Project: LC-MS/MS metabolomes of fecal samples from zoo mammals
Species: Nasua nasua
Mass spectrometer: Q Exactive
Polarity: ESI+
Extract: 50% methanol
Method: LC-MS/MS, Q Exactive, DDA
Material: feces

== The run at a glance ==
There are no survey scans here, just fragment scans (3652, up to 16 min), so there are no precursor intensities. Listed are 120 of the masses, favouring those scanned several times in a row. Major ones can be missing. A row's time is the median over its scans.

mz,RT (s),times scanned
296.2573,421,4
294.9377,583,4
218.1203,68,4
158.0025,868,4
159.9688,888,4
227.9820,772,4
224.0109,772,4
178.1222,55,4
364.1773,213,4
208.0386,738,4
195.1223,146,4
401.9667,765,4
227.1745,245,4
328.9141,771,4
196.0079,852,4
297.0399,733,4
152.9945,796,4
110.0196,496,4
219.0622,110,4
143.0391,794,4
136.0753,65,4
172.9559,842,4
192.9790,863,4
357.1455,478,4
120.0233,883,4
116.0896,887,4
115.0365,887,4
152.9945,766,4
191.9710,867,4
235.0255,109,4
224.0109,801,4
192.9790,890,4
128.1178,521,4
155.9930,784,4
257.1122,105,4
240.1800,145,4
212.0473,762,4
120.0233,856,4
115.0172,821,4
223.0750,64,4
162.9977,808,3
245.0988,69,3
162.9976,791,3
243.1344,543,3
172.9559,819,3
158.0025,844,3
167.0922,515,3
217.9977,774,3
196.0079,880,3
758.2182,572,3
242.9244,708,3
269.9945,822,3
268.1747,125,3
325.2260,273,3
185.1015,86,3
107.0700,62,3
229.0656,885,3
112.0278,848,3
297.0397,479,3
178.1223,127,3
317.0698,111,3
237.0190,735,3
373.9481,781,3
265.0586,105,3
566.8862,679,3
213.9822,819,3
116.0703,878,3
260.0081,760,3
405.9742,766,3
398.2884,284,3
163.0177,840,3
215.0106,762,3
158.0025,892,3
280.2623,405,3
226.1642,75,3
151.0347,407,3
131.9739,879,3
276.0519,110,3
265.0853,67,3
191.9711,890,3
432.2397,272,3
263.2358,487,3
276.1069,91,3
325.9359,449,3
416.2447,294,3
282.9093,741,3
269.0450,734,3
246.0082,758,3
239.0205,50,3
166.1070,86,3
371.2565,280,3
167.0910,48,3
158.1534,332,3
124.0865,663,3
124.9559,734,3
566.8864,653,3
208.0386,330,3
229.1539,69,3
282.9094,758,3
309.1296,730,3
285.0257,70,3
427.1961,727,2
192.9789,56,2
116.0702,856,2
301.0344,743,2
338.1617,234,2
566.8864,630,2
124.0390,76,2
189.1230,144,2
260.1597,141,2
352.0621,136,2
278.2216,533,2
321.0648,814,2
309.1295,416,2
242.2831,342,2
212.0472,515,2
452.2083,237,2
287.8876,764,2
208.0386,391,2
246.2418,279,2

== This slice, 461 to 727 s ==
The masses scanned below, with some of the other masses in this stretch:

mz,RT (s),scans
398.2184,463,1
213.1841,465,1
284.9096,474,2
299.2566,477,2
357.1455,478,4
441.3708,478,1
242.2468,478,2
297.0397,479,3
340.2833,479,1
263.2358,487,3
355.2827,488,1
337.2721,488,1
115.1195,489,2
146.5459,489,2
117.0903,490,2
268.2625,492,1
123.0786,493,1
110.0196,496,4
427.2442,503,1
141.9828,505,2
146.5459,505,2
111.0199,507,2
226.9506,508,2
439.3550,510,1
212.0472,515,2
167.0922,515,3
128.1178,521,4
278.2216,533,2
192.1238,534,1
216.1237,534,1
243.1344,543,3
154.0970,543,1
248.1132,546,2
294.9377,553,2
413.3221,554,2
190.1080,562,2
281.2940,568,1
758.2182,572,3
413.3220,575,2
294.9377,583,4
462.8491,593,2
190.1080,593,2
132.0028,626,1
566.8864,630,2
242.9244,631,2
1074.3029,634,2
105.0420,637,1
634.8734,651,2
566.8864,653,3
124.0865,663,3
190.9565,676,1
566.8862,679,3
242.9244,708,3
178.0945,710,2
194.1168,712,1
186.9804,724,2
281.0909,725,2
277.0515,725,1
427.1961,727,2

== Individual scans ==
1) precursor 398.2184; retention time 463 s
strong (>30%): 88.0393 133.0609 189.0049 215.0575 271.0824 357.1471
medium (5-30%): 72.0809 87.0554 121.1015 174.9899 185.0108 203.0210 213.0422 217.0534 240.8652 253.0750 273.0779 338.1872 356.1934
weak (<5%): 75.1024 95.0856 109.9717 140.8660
Low-mass fragments fit 121.1015 C9H13+, 88.0393 C3H6NO2+, 87.0554 C3H7N2O+, 72.0809 C4H10N+. No formula scored well. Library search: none.

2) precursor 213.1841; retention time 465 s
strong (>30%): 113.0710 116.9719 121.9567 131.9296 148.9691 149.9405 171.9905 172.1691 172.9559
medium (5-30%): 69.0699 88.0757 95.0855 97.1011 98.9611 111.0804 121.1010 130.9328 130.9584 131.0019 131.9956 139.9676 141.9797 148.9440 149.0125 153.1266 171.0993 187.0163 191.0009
The ion is C13H25O2+. A better scan would help confirm this. Some main peaks are unassigned, so the spectrum may be mixed.

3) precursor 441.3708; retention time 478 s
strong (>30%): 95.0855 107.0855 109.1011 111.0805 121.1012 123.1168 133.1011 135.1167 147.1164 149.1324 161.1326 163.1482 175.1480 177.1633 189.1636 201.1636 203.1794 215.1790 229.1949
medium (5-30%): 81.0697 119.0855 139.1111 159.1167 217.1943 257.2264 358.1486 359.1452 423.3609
The ion is C30H49O2+.
Peak assignments:
  81.0697 C6H9+
  95.0855 C7H11+
  107.0855 C8H11+
  109.1011 C8H13+
  111.0805 C7H11O+
  119.0855 C9H11+
  121.1012 C9H13+
  123.1168 C9H15+
  133.1011 C10H13+
  135.1167 C10H15+
  139.1111 C9H15O+
  147.1164 C11H15+
  149.1324 C11H17+
  159.1167 C12H15+
  161.1326 C12H17+
  163.1482 C12H19+
  175.1480 C13H19+
  177.1633 C13H21+
  189.1636 C14H21+
  201.1636 C15H21+
  203.1794 C15H23+
  215.1790 C16H23+
  217.1943 C16H25+
  229.1949 C17H25+
  257.2264 C19H29+
  423.3609 C30H47O+ (loss of H2O)

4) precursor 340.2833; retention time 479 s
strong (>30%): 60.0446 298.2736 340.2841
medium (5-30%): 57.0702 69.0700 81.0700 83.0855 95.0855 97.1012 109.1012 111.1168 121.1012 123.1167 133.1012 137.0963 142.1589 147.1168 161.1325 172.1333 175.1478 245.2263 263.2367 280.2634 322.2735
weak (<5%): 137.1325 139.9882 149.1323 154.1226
Likely formula C20H37NO3 ([M+H]+, ion C20H38NO3+).
Peak assignments:
  57.0702 C4H9+
  60.0446 C2H6NO+
  69.0700 C5H9+
  81.0700 C6H9+
  83.0855 C6H11+
  95.0855 C7H11+
  97.1012 C7H13+
  109.1012 C8H13+
  111.1168 C8H15+
  121.1012 C9H13+
  123.1167 C9H15+
  133.1012 C10H13+
  137.0963 C9H13O+
  137.1325 C10H17+
  142.1589 C9H20N+
  147.1168 C11H15+
  149.1323 C11H17+
  154.1226 C9H16NO+
  161.1325 C12H17+
  172.1333 C9H18NO2+
  175.1478 C13H19+
  245.2263 C18H29+
  263.2367 C18H31O+ (loss of C2H7NO2)
  280.2634 C18H34NO+ (loss of C2H4O2)
  298.2736 C18H36NO2+ (loss of C2H2O)
  322.2735 C20H36NO2+ (loss of H2O)
  340.2841 C20H38NO3+ (precursor)

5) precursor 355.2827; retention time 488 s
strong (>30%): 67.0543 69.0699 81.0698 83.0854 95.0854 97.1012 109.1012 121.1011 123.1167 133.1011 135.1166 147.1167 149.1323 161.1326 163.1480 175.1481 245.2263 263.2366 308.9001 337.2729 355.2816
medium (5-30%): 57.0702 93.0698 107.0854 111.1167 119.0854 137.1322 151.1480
MG 18:2, C21H38O4, [M+H]+ (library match). The chain is known only by its carbons and double bonds.
Peak assignments:
  81.0698 C6H9+
  83.0854 C6H11+
  93.0698 C7H9+
  95.0854 C7H11+
  97.1012 C7H13+
  107.0854 C8H11+
  109.1012 C8H13+
  111.1167 C8H15+
  119.0854 C9H11+
  121.1011 C9H13+
  123.1167 C9H15+
  133.1011 C10H13+
  135.1166 C10H15+
  137.1322 C10H17+
  147.1167 C11H15+
  149.1323 C11H17+
  151.1480 C11H19+
  161.1326 C12H17+
  163.1480 C12H19+
  175.1481 C13H19+
  245.2263 C18H29+
  263.2366 C18H31O+ (loss of C3H8O3)
  337.2729 C21H37O3+ (loss of H2O)
  355.2816 C21H39O4+ (precursor)

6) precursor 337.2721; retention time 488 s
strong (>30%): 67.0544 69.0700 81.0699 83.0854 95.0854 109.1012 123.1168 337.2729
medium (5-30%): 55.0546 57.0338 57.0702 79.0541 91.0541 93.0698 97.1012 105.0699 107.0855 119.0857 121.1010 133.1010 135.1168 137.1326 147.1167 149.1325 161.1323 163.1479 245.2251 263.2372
Elutes with scan 5, and the two masses fit one molecule, C21H38O4, as [M+H]+ there and [M+H-H2O]+ here. So this ion is probably C21H37O3+.
Peak assignments:
  55.0546 C4H7+
  57.0338 C3H5O+
  57.0702 C4H9+
  67.0544 C5H7+
  69.0700 C5H9+
  79.0541 C6H7+
  81.0699 C6H9+
  83.0854 C6H11+
  91.0541 C7H7+
  93.0698 C7H9+
  95.0854 C7H11+
  97.1012 C7H13+
  105.0699 C8H9+
  107.0855 C8H11+
  109.1012 C8H13+
  119.0857 C9H11+
  121.1010 C9H13+
  123.1168 C9H15+
  133.1010 C10H13+
  135.1168 C10H15+
  137.1326 C10H17+
  147.1167 C11H15+
  149.1325 C11H17+
  161.1323 C12H17+
  163.1479 C12H19+
  263.2372 C18H31O+ (loss of C3H6O2)
  337.2729 C21H37O3+ (precursor)

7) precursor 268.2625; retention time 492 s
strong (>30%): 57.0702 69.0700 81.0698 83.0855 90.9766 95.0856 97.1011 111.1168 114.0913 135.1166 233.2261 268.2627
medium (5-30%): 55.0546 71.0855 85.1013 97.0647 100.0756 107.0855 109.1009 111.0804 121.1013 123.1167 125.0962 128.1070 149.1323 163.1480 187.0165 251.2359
Tentative composition C17H34NO+.
Peak assignments:
  55.0546 C4H7+
  57.0702 C4H9+
  69.0700 C5H9+
  71.0855 C5H11+
  81.0698 C6H9+
  83.0855 C6H11+
  85.1013 C6H13+
  95.0856 C7H11+
  97.0647 C6H9O+
  97.1011 C7H13+
  100.0756 C5H10NO+
  107.0855 C8H11+
  109.1009 C8H13+
  111.0804 C7H11O+
  111.1168 C8H15+
  114.0913 C6H12NO+
  121.1013 C9H13+
  123.1167 C9H15+
  125.0962 C8H13O+
  128.1070 C7H14NO+
  135.1166 C10H15+
  233.2261 C17H29+ (loss of H2O + NH3)
  251.2359 C17H31O+ (loss of NH3)
  268.2627 C17H34NO+ (precursor)

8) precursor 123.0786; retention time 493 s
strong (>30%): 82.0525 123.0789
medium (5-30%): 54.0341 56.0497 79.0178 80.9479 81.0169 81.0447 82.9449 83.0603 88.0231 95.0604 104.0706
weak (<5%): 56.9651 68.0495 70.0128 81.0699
Low-mass fragments fit 95.0604 C5H7N2+, 83.0603 C4H7N2+, 81.0447 C4H5N2+, 79.0178 C5H3O+, 56.0497 C3H6N+, 54.0341 C3H4N+. No formula scored well. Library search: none.

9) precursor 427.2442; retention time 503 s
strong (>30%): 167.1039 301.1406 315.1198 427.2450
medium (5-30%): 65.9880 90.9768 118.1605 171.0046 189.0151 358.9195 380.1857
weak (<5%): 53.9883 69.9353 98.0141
Likely formula C24H36O5 ([M+Na]+, ion C24H36NaO5+).
Peak assignments:
  167.1039 C8H16NaO2+
  189.0151 C8H6NaO4+
  301.1406 C16H22NaO4+
  315.1198 C16H20NaO5+
  427.2450 C24H36NaO5+ (precursor)
Ranked candidates for C24H36O5 [M+Na]+:
  CCCCC(CC)COC(=O)c1ccccc1C(=O)OCC(CC)CCC(C)=O (in silico) 0.14
  2-O-octanoyl 1-O-octyl benzene-1,2-dicarboxylate, CCCCCCCCOC(=O)c1ccccc1C(=O)OC(=O)CCCCCCC 0.12
  not listed 0.74

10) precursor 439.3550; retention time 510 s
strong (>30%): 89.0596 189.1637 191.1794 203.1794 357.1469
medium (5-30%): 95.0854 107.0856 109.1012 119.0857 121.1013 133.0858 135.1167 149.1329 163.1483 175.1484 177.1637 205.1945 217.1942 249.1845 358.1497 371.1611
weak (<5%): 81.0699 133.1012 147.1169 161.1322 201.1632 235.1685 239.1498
The ion is C30H47O2+.
Peak assignments:
  81.0699 C6H9+
  95.0854 C7H11+
  107.0856 C8H11+
  109.1012 C8H13+
  119.0857 C9H11+
  121.1013 C9H13+
  133.1012 C10H13+
  135.1167 C10H15+
  147.1169 C11H15+
  149.1329 C11H17+
  161.1322 C12H17+
  163.1483 C12H19+
  175.1484 C13H19+
  177.1637 C13H21+
  189.1637 C14H21+
  191.1794 C14H23+
  201.1632 C15H21+
  203.1794 C15H23+
  205.1945 C15H25+
  217.1942 C16H25+
  235.1685 C15H23O2+
  249.1845 C16H25O2+
Ranked candidates:
  Oleanolic acid, CC1(C)CCC2(C(=O)O)CCC3(C)C(=CCC4C5(C)CCC(O)C(C)(C)C5CCC43C)C2C1 as [M+H-H2O]+ 0.17
  CC(C)C1=C2CCC3(C)C(CCC4C5C6OC(=O)C5(CCC6(C)C)CCC43C)C2(C)CC1 as [M+H]+ 0.06
  Ursolic acid (Malol), CC1CC(C(=O)O)C2CCC3(C)C(=CCC4C5(C)CCC(O)C(C)(C)C5CCC43C)C2C1C as [M+H-H2O]+ 0.05
  CC1(C)CCC2(C(=O)O)CCC3(C)C(=CCC4C5(C)CC=CC(C)(C)C5CCC43C)C2C1 as [M+H]+ 0.04
  Dulcioic acid, CC1C(C(=O)O)CCC2(C)CCC3(C)C(=CCC4C5(C)CCC(O)C(C)(C)C5CCC43C)C12 as [M+H-H2O]+ 0.04
  not listed 0.64

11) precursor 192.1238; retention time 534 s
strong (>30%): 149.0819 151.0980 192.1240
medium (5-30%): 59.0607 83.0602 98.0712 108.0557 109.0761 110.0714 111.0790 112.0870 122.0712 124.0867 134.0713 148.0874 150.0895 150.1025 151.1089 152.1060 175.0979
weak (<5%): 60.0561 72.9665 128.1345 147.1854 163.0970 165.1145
The ion is C9H14N5+.
Peak assignments:
  59.0607 C2H7N2+
  83.0602 C4H7N2+
  98.0712 C4H8N3+ (loss of C5H6N2)
  108.0557 C5H6N3+ (loss of C4H8N2)
  109.0761 C6H9N2+ (loss of C3H5N3)
  110.0714 C5H8N3+ (loss of C4H6N2)
  112.0870 C5H10N3+ (loss of C4H4N2)
  122.0712 C6H8N3+ (loss of C3H6N2)
  124.0867 C6H10N3+ (loss of C3H4N2)
  134.0713 C7H8N3+ (loss of C2H6N2)
  148.0874 C8H10N3+ (loss of CH4N2)
  149.0819 C7H9N4+ (loss of C2H5N)
  150.1025 C8H12N3+ (loss of CH2N2)
  151.0980 C7H11N4+ (loss of C2H3N)
  163.0970 C8H11N4+ (loss of CH3N)
  175.0979 C9H11N4+ (loss of NH3)
  192.1240 C9H14N5+ (precursor)

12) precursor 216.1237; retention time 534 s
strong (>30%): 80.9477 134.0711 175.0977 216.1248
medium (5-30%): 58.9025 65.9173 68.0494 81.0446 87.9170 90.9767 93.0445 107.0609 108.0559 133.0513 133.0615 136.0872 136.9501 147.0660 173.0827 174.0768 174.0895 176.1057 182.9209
The ion is C11H14N5+.
Peak assignments:
  68.0494 C4H6N+
  81.0446 C4H5N2+
  93.0445 C5H5N2+
  107.0609 C6H7N2+
  108.0559 C5H6N3+
  133.0513 C6H5N4+ (loss of C5H9N)
  134.0711 C7H8N3+ (loss of C4H6N2)
  136.0872 C7H10N3+ (loss of C4H4N2)
  147.0660 C7H7N4+ (loss of C4H7N)
  173.0827 C9H9N4+ (loss of C2H5N)
  174.0768 C8H8N5+ (loss of C3H6)
  174.0895 C9H10N4+•
  175.0977 C9H11N4+ (loss of C2H3N)
  176.1057 C9H12N4+•
  216.1248 C11H14N5+ (precursor)

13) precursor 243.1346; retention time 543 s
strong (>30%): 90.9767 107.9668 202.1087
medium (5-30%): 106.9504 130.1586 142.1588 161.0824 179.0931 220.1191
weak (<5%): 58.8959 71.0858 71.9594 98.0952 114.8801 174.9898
The ion is C12H15N6+. This ion alone may not settle the call.

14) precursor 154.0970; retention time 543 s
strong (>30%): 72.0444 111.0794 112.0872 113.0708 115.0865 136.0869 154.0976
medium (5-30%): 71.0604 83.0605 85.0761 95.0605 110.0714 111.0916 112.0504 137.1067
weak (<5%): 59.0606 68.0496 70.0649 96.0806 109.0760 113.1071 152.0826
The ion is C7H12N3O+.
Peak assignments:
  70.0649 C4H8N+ (loss of C3H4N2O)
  71.0604 C3H7N2+ (loss of C4H5NO)
  72.0444 C3H6NO+ (loss of C4H6N2)
  83.0605 C4H7N2+ (loss of C3H5NO)
  85.0761 C4H9N2+ (loss of C3H3NO)
  95.0605 C5H7N2+ (loss of C2H5NO)
  110.0714 C5H8N3+ (loss of C2H4O)
  111.0916 C6H11N2+ (loss of HNCO)
  112.0504 C4H6N3O+ (loss of C3H6)
  112.0872 C5H10N3+ (loss of C2H2O)
  113.0708 C5H9N2O+ (loss of C2H3N)
  115.0865 C5H11N2O+ (loss of C2HN)
  136.0869 C7H10N3+ (loss of H2O)
  154.0976 C7H12N3O+ (precursor)

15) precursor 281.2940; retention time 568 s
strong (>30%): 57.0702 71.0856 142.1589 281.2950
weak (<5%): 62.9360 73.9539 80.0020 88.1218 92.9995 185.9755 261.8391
Likely formula C18H36N2 ([M+H]+, ion C18H37N2+).
Peak assignments:
  57.0702 C4H9+
  71.0856 C5H11+
  142.1589 C9H20N+
  281.2950 C18H37N2+ (precursor)

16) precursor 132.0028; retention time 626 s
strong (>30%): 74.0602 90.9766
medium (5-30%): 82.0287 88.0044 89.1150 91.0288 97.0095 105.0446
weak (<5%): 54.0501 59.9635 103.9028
No formula scored well. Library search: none.

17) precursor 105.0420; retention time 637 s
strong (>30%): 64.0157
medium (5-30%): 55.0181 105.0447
The ion is C4H6N2Na+.
Peak assignments:
  64.0157 C2H3NNa+ (loss of C2H3N)

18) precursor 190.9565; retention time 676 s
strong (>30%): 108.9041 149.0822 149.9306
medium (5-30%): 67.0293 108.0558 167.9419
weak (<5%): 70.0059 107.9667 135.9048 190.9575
No formula scored well. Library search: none.

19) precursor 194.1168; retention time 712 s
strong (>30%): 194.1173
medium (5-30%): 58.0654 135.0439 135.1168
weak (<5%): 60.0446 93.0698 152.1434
The ion is C11H16NO2+.
Peak assignments:
  58.0654 C3H8N+
  60.0446 C2H6NO+
  135.0439 C8H7O2+ (loss of C3H9N)
  135.1168 C10H15+ (loss of CHNO2)
  194.1173 C11H16NO2+ (precursor)

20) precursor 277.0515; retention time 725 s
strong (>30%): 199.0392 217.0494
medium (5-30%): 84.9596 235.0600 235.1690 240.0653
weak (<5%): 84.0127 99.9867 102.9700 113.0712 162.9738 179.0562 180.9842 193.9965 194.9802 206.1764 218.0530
Probably not a sample metabolite as such: calcium adduct ion, CaC8H17N2O4S+.

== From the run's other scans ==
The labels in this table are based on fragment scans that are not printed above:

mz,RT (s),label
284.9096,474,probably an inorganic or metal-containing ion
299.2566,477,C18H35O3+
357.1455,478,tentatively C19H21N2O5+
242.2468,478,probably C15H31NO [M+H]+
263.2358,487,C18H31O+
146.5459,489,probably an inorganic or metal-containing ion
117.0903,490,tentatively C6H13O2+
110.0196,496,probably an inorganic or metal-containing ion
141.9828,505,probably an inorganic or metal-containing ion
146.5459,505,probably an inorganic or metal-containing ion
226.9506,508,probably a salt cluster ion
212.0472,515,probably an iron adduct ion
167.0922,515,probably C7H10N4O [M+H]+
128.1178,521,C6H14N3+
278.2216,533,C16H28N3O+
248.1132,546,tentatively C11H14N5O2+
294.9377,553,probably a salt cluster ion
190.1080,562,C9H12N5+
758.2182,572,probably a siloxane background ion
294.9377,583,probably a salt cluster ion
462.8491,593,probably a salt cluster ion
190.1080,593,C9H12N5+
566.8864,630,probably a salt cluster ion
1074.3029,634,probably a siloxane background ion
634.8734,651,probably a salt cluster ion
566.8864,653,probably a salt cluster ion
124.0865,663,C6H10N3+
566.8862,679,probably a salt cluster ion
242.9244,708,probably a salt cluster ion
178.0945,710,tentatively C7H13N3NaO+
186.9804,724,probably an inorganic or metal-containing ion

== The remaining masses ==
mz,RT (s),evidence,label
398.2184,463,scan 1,not assigned
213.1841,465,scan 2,probably C13H25O2+ (the spectrum may be mixed)
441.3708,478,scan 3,C30H49O2+
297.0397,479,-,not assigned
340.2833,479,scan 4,probably C20H37NO3 [M+H]+
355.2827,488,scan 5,"putatively MG 18:2, C21H38O4 [M+H]+"
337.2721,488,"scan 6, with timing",probably [M+H-H2O]+ of the molecule that gives 355.2827 (putatively MG 18:2)
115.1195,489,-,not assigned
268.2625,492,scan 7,tentatively C17H34NO+
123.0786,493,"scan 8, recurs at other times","not assigned (perhaps background, or a peak's tail)"
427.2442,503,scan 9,probably C24H36O5 [M+Na]+
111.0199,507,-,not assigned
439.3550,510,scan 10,C30H47O2+
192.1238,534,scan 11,C9H14N5+
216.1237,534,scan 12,C11H14N5+
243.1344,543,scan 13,probably C12H15N6+
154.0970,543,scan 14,C7H12N3O+
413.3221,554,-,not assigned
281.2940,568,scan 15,probably C18H36N2 [M+H]+
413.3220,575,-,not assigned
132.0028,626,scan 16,not assigned
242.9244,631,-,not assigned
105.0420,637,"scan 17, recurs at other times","C4H6N2Na+ (perhaps background, or a peak's tail)"
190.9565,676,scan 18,not assigned
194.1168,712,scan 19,C11H16NO2+
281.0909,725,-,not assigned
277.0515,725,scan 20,probably a calcium adduct ion
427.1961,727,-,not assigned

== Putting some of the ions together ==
- At 488 s, 2 masses probably come from one molecule, putatively MG 18:2 (C21H38O4): 355.2827 [M+H]+ and 337.2721 [M+H-H2O]+.